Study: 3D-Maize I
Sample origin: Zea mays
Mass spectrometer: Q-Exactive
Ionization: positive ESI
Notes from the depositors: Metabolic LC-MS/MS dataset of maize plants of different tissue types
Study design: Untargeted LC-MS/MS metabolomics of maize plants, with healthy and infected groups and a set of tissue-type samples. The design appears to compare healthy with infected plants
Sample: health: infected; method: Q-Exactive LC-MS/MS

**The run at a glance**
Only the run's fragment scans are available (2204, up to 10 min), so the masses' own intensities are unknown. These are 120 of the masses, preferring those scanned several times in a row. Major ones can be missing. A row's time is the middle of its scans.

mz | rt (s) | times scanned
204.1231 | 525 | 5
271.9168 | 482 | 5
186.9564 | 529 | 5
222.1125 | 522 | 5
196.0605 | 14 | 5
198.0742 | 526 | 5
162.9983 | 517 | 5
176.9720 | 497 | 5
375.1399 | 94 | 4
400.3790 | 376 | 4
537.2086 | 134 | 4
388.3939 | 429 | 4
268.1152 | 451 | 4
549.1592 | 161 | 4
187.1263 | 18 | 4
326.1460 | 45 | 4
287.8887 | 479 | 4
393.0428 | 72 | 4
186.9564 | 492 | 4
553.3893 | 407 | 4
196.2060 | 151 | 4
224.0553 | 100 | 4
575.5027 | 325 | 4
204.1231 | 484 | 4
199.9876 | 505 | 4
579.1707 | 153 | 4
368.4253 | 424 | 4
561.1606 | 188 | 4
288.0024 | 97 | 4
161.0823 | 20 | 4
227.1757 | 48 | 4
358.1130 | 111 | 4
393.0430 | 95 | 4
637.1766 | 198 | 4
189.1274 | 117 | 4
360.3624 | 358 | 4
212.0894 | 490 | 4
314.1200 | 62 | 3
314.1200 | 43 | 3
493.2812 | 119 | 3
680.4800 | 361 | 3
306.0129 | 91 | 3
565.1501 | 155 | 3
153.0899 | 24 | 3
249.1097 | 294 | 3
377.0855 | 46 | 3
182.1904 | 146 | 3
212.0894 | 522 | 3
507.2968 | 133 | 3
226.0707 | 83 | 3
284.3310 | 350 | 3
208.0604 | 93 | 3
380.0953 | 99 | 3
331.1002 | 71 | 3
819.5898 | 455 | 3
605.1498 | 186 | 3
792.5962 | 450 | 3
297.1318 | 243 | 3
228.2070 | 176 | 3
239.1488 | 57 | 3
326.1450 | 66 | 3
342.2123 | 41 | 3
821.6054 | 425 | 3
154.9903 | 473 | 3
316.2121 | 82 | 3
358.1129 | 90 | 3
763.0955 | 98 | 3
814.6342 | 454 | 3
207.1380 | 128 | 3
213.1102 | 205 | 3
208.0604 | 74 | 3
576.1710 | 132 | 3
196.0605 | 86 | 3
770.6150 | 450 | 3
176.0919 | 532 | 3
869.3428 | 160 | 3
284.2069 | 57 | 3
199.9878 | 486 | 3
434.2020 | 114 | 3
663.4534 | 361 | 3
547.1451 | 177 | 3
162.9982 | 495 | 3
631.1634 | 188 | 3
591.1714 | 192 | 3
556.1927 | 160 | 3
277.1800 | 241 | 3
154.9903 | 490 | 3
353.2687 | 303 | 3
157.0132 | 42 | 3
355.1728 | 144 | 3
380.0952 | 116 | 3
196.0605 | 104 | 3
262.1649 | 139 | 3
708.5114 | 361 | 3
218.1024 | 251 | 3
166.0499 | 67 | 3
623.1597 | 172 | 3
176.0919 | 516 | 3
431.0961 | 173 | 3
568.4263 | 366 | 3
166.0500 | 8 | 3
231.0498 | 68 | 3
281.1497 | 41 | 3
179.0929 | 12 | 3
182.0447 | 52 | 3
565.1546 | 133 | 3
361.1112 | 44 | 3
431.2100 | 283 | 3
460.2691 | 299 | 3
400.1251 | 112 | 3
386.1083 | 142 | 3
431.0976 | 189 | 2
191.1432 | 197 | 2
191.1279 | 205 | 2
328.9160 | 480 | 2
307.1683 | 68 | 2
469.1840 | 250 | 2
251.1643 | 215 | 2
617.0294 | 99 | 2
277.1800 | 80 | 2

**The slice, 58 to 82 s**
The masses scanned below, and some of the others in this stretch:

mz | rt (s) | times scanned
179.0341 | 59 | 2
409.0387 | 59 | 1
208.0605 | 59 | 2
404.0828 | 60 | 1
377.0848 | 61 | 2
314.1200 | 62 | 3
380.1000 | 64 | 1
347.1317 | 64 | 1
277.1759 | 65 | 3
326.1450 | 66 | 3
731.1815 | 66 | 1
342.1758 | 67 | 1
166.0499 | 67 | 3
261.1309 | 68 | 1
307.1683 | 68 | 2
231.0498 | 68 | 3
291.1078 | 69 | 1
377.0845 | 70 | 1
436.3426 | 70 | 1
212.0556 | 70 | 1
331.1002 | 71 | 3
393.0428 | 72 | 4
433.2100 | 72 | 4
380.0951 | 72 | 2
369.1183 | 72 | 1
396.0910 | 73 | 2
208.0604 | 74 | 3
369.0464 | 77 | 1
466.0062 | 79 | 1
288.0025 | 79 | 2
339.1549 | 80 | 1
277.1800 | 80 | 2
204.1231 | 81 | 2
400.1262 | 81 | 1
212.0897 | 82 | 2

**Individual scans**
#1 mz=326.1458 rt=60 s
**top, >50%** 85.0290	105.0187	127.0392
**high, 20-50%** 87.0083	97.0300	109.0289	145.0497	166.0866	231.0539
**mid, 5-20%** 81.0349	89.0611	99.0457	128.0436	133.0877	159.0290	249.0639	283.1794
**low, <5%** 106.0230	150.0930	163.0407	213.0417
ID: The ion is C12H24NO9+. Class: Organooxygen compounds.
Assigned peaks: 85.0290: C4H5O2+ | 87.0083: C3H3O3+ | 105.0187: C3H5O4+ | 109.0289: C6H5O2+ | 127.0392: C6H7O3+ | 145.0497: C6H9O4+ | 159.0290: C6H7O5+ | 166.0866: C9H12NO2+

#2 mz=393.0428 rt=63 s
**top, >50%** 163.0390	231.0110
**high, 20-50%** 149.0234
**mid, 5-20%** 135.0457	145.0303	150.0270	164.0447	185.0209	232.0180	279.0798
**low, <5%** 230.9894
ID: [M+Na]+ of C15H14O11; best candidate, uncertain: 2-O-Caffeoylhydroxycitric acid, O=C(O)CC(O)(C(=O)O)C(OC(=O)C=Cc1ccc(O)c(O)c1)C(=O)O.
Assigned peaks: 149.0234: C8H5O3+ | 163.0390: C9H7O3+ | 185.0209: C9H6NaO3+ | 231.0110: C6H8NaO8+
Candidates for C15H14O11 [M+Na]+, with the chance of each: 2-O-Caffeoylhydroxycitric acid, O=C(O)CC(O)(C(=O)O)C(OC(=O)C=Cc1ccc(O)c(O)c1)C(=O)O: 0.59 | other: 0.41

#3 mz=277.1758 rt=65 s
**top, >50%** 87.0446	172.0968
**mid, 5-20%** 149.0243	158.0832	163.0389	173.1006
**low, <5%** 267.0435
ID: Tentative composition C12H25N2O5+.
Assigned peaks: 87.0446: C4H7O2+ | 149.0243: C8H5O3+ | 172.0968: C8H14NO3+

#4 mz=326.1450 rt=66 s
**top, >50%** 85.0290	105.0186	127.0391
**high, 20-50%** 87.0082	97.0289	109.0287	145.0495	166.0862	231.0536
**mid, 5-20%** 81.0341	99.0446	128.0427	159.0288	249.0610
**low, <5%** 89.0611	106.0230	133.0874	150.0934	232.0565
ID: The ion is C12H24NO9+. Class: Organooxygen compounds.
Assigned peaks: 81.0341: C5H5O+ | 85.0290: C4H5O2+ | 87.0082: C3H3O3+ | 97.0289: C5H5O2+ | 99.0446: C5H7O2+ | 105.0186: C3H5O4+ | 109.0287: C6H5O2+ | 127.0391: C6H7O3+ | 145.0495: C6H9O4+ | 159.0288: C6H7O5+ | 166.0862: C9H12NO2+ | 249.0610: C9H13O8+

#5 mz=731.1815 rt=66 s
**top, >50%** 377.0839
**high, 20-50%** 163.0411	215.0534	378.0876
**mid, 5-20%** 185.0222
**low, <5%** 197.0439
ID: The ion is C32H36NaO18+. Class: Organooxygen compounds.
Assigned peaks: 215.0534: C7H12NaO6+ | 377.0839: C16H18NaO9+

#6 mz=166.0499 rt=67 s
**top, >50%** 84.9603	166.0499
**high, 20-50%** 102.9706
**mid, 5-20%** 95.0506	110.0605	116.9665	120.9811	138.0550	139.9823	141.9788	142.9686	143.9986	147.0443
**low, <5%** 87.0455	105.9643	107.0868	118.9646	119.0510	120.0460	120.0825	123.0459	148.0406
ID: Reads as metal adduct ion.

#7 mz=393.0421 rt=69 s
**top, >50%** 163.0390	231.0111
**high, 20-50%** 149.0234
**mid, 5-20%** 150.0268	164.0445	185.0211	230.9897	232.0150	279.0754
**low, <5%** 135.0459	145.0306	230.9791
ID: [M+Na]+ of C15H14O11; best candidate, uncertain: 2-O-Caffeoylhydroxycitric acid, O=C(O)CC(O)(C(=O)O)C(OC(=O)C=Cc1ccc(O)c(O)c1)C(=O)O.
Assigned peaks: 149.0234: C8H5O3+ | 163.0390: C9H7O3+ | 185.0211: C9H6NaO3+ | 231.0111: C6H8NaO8+
Candidates for C15H14O11 [M+Na]+, with the chance of each: 2-O-Caffeoylhydroxycitric acid, O=C(O)CC(O)(C(=O)O)C(OC(=O)C=Cc1ccc(O)c(O)c1)C(=O)O: 0.59 | other: 0.41

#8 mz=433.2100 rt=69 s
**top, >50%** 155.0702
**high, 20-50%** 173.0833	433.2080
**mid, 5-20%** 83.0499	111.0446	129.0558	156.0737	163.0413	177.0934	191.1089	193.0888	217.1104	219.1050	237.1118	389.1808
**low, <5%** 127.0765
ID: Small ions: 111.0446 C6H7O2+, 83.0499 C5H7O+. No confident formula. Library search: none.

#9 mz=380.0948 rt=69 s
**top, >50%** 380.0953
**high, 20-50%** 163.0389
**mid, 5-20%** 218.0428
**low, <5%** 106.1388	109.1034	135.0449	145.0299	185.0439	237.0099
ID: Ion C15H19NNaO9+, likely [M+Na]+ of C15H19NO9; structure open.
Assigned peaks: 135.0449: C8H7O2+ | 163.0389: C9H7O3+ | 185.0439: C8H9O5+ | 218.0428: C9H9NNaO4+ | 380.0953: C15H19NNaO9+ precursor

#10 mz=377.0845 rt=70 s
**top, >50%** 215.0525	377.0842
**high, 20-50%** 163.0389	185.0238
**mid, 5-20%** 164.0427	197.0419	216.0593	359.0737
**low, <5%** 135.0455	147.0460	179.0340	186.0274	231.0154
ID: [M+Na]+, C16H18O9, O=C(C=Cc1ccc(O)c(O)c1)OC1CC(O)(C(=O)O)CC(O)C1O, Chlorogenic Acid [level 2] Ambiguous: Cryptochlorogenic acid (O=C(C=Cc1ccc(O)c(O)c1)OC1C(O)CC(O)(C(=O)O)CC1O) fits too. Belongs to Organic oxygen compounds / Organooxygen compounds.
Assigned peaks: 163.0389: C9H7O3+ | 179.0340: C9H7O4+ | 197.0419: C7H10NaO5+ | 215.0525: C7H12NaO6+ | 359.0737: C16H16NaO8+ (loss of H2O) | 377.0842: C16H18NaO9+ precursor

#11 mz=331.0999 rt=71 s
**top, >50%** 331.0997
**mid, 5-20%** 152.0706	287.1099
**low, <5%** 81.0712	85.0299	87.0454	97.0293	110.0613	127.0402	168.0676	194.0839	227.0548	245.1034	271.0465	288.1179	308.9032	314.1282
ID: Tentative composition C12H20NaO9+.
Assigned peaks: 97.0293: C5H5O2+ | 227.0548: C10H11O6+ | 245.1034: C11H17O6+ (loss of CH3NaO3) | 287.1099: C11H20NaO7+ (loss of CO2) | 331.0997: C12H20NaO9+ precursor

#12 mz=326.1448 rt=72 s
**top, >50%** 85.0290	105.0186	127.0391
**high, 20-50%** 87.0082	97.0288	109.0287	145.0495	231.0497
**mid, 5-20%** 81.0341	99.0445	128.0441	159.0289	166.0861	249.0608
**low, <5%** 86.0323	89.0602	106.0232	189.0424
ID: Ion C12H24NO9+, likely [M+NH4]+ of C12H20O9; structure open. Class: Organooxygen compounds.
Assigned peaks: 81.0341: C5H5O+ | 85.0290: C4H5O2+ | 87.0082: C3H3O3+ | 97.0288: C5H5O2+ | 99.0445: C5H7O2+ | 105.0186: C3H5O4+ | 109.0287: C6H5O2+ | 127.0391: C6H7O3+ | 145.0495: C6H9O4+ | 159.0289: C6H7O5+ | 166.0861: C9H12NO2+ | 231.0497: C9H11O7+ | 249.0608: C9H13O8+
Candidates for C12H20O9 [M+NH4]+, with the chance of each: CC(C)OC1OC(COC(=O)CC(=O)O)C(O)C(O)C1O (in silico): 0.15 | CCCOC1OC(COC(=O)CC(=O)O)C(O)C(O)C1O (in silico): 0.07 | other: 0.78

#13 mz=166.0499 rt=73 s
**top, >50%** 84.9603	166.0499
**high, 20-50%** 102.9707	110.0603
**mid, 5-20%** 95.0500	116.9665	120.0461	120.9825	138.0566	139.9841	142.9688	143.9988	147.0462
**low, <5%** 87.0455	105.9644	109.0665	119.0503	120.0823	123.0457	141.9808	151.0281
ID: Reads as metal adduct ion.

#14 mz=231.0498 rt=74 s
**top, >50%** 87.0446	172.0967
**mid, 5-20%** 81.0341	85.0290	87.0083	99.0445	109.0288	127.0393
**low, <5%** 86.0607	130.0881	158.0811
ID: Tentative composition C9H11O7+.
Assigned peaks: 81.0341: C5H5O+ | 85.0290: C4H5O2+ | 87.0083: C3H3O3+ | 87.0446: C4H7O2+ | 99.0445: C5H7O2+ | 109.0288: C6H5O2+ | 127.0393: C6H7O3+
Candidates for C9H14O9 [M+H-2H2O]+, with the chance of each: O=C(O)CC(=O)OCC1OC(O)C(O)C(O)C1O: 0.43 | other: 0.57

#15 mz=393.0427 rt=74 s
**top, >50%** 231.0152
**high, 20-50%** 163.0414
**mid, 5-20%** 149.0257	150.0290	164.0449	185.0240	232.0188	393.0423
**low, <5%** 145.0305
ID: Tentative composition C15H14NaO11+. This ion alone may not settle the call.

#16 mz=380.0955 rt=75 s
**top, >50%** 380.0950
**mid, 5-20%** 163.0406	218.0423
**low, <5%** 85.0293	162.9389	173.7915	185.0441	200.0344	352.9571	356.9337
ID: [M+Na]+ of C15H19NO9; a weak lead is HMBOA + O-Hex, COc1ccc2c(c1)OC(OC1OC(CO)C(O)C(O)C1O)C(=O)N2 or something close to it. This scan alone may not settle the call.
Assigned peaks: 85.0293: C4H5O2+ | 185.0441: C8H9O5+ | 200.0344: C11H6NO3+ | 218.0423: C9H9NNaO4+ | 380.0950: C15H19NNaO9+ precursor

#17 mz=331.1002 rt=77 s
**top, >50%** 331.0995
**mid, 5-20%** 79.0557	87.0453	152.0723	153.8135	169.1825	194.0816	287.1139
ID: The ion is C12H20NaO9+. This scan alone may not settle the call.

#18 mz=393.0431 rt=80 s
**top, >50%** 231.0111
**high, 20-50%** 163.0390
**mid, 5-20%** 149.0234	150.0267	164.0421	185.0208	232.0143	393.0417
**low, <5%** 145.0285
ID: [M+Na]+ of C15H14O11; best candidate, uncertain: 2-O-Caffeoylhydroxycitric acid, O=C(O)CC(O)(C(=O)O)C(OC(=O)C=Cc1ccc(O)c(O)c1)C(=O)O.
Assigned peaks: 145.0285: C9H5O2+ | 149.0234: C8H5O3+ | 163.0390: C9H7O3+ | 185.0208: C9H6NaO3+ | 231.0111: C6H8NaO8+ | 393.0417: C15H14NaO11+ precursor
Candidates for C15H14O11 [M+Na]+, with the chance of each: 2-O-Caffeoylhydroxycitric acid, O=C(O)CC(O)(C(=O)O)C(OC(=O)C=Cc1ccc(O)c(O)c1)C(=O)O: 0.59 | other: 0.41

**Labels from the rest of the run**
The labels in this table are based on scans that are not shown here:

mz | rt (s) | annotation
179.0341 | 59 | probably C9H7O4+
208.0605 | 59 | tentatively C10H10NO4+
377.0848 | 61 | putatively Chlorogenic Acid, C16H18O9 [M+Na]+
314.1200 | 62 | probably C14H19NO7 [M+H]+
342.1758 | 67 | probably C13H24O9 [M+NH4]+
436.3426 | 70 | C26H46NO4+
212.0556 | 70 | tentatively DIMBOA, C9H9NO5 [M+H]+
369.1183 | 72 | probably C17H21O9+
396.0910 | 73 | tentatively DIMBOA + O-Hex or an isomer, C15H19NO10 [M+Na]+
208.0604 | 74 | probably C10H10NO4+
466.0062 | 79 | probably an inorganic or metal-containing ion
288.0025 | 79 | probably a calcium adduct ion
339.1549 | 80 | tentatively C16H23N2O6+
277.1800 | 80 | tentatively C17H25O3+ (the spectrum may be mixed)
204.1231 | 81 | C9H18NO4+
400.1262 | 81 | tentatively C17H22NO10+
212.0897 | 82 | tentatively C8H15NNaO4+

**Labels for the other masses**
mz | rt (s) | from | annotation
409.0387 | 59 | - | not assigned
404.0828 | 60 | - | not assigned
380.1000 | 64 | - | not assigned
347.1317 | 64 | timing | probably [M+Na]+ of the molecule that gives 342.1758 (C13H24O9)
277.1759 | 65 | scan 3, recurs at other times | tentatively C12H25N2O5+ (perhaps background, or a peak's tail)
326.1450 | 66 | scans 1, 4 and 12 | probably C12H20O9 [M+NH4]+
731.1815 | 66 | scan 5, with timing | probably [2M+Na]+ of the molecule that gives 377.0845 (putatively Chlorogenic Acid or an isomer)
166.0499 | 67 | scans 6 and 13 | probably a metal adduct ion
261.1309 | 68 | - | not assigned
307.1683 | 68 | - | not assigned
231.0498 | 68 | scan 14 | tentatively C9H11O7+
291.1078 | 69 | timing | probably [M+H-H2O]+ of the molecule that gives 326.1450 (C12H20O9)
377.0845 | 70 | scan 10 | putatively Chlorogenic Acid or an isomer, C16H18O9 [M+Na]+
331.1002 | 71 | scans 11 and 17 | tentatively C12H20NaO9+
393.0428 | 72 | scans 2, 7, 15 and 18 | tentatively 2-O-Caffeoylhydroxycitric acid, C15H14O11 [M+Na]+
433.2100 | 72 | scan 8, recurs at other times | not assigned (perhaps background, or a peak's tail)
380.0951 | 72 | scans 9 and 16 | tentatively HMBOA + O-Hex or an isomer, C15H19NO9 [M+Na]+
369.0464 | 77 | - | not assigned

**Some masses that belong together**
- At 66 s, 2 masses probably come from one molecule, C12H20O9: 326.1450 [M+NH4]+ and 291.1078 [M+H-H2O]+.
- At 67 s, 2 masses probably come from one molecule, C13H24O9: 342.1758 [M+NH4]+ and 347.1317 [M+Na]+.
- At 70 s, 2 masses probably come from one molecule, putatively Chlorogenic Acid or an isomer (C16H18O9): 377.0845 [M+Na]+ and 731.1815 [2M+Na]+.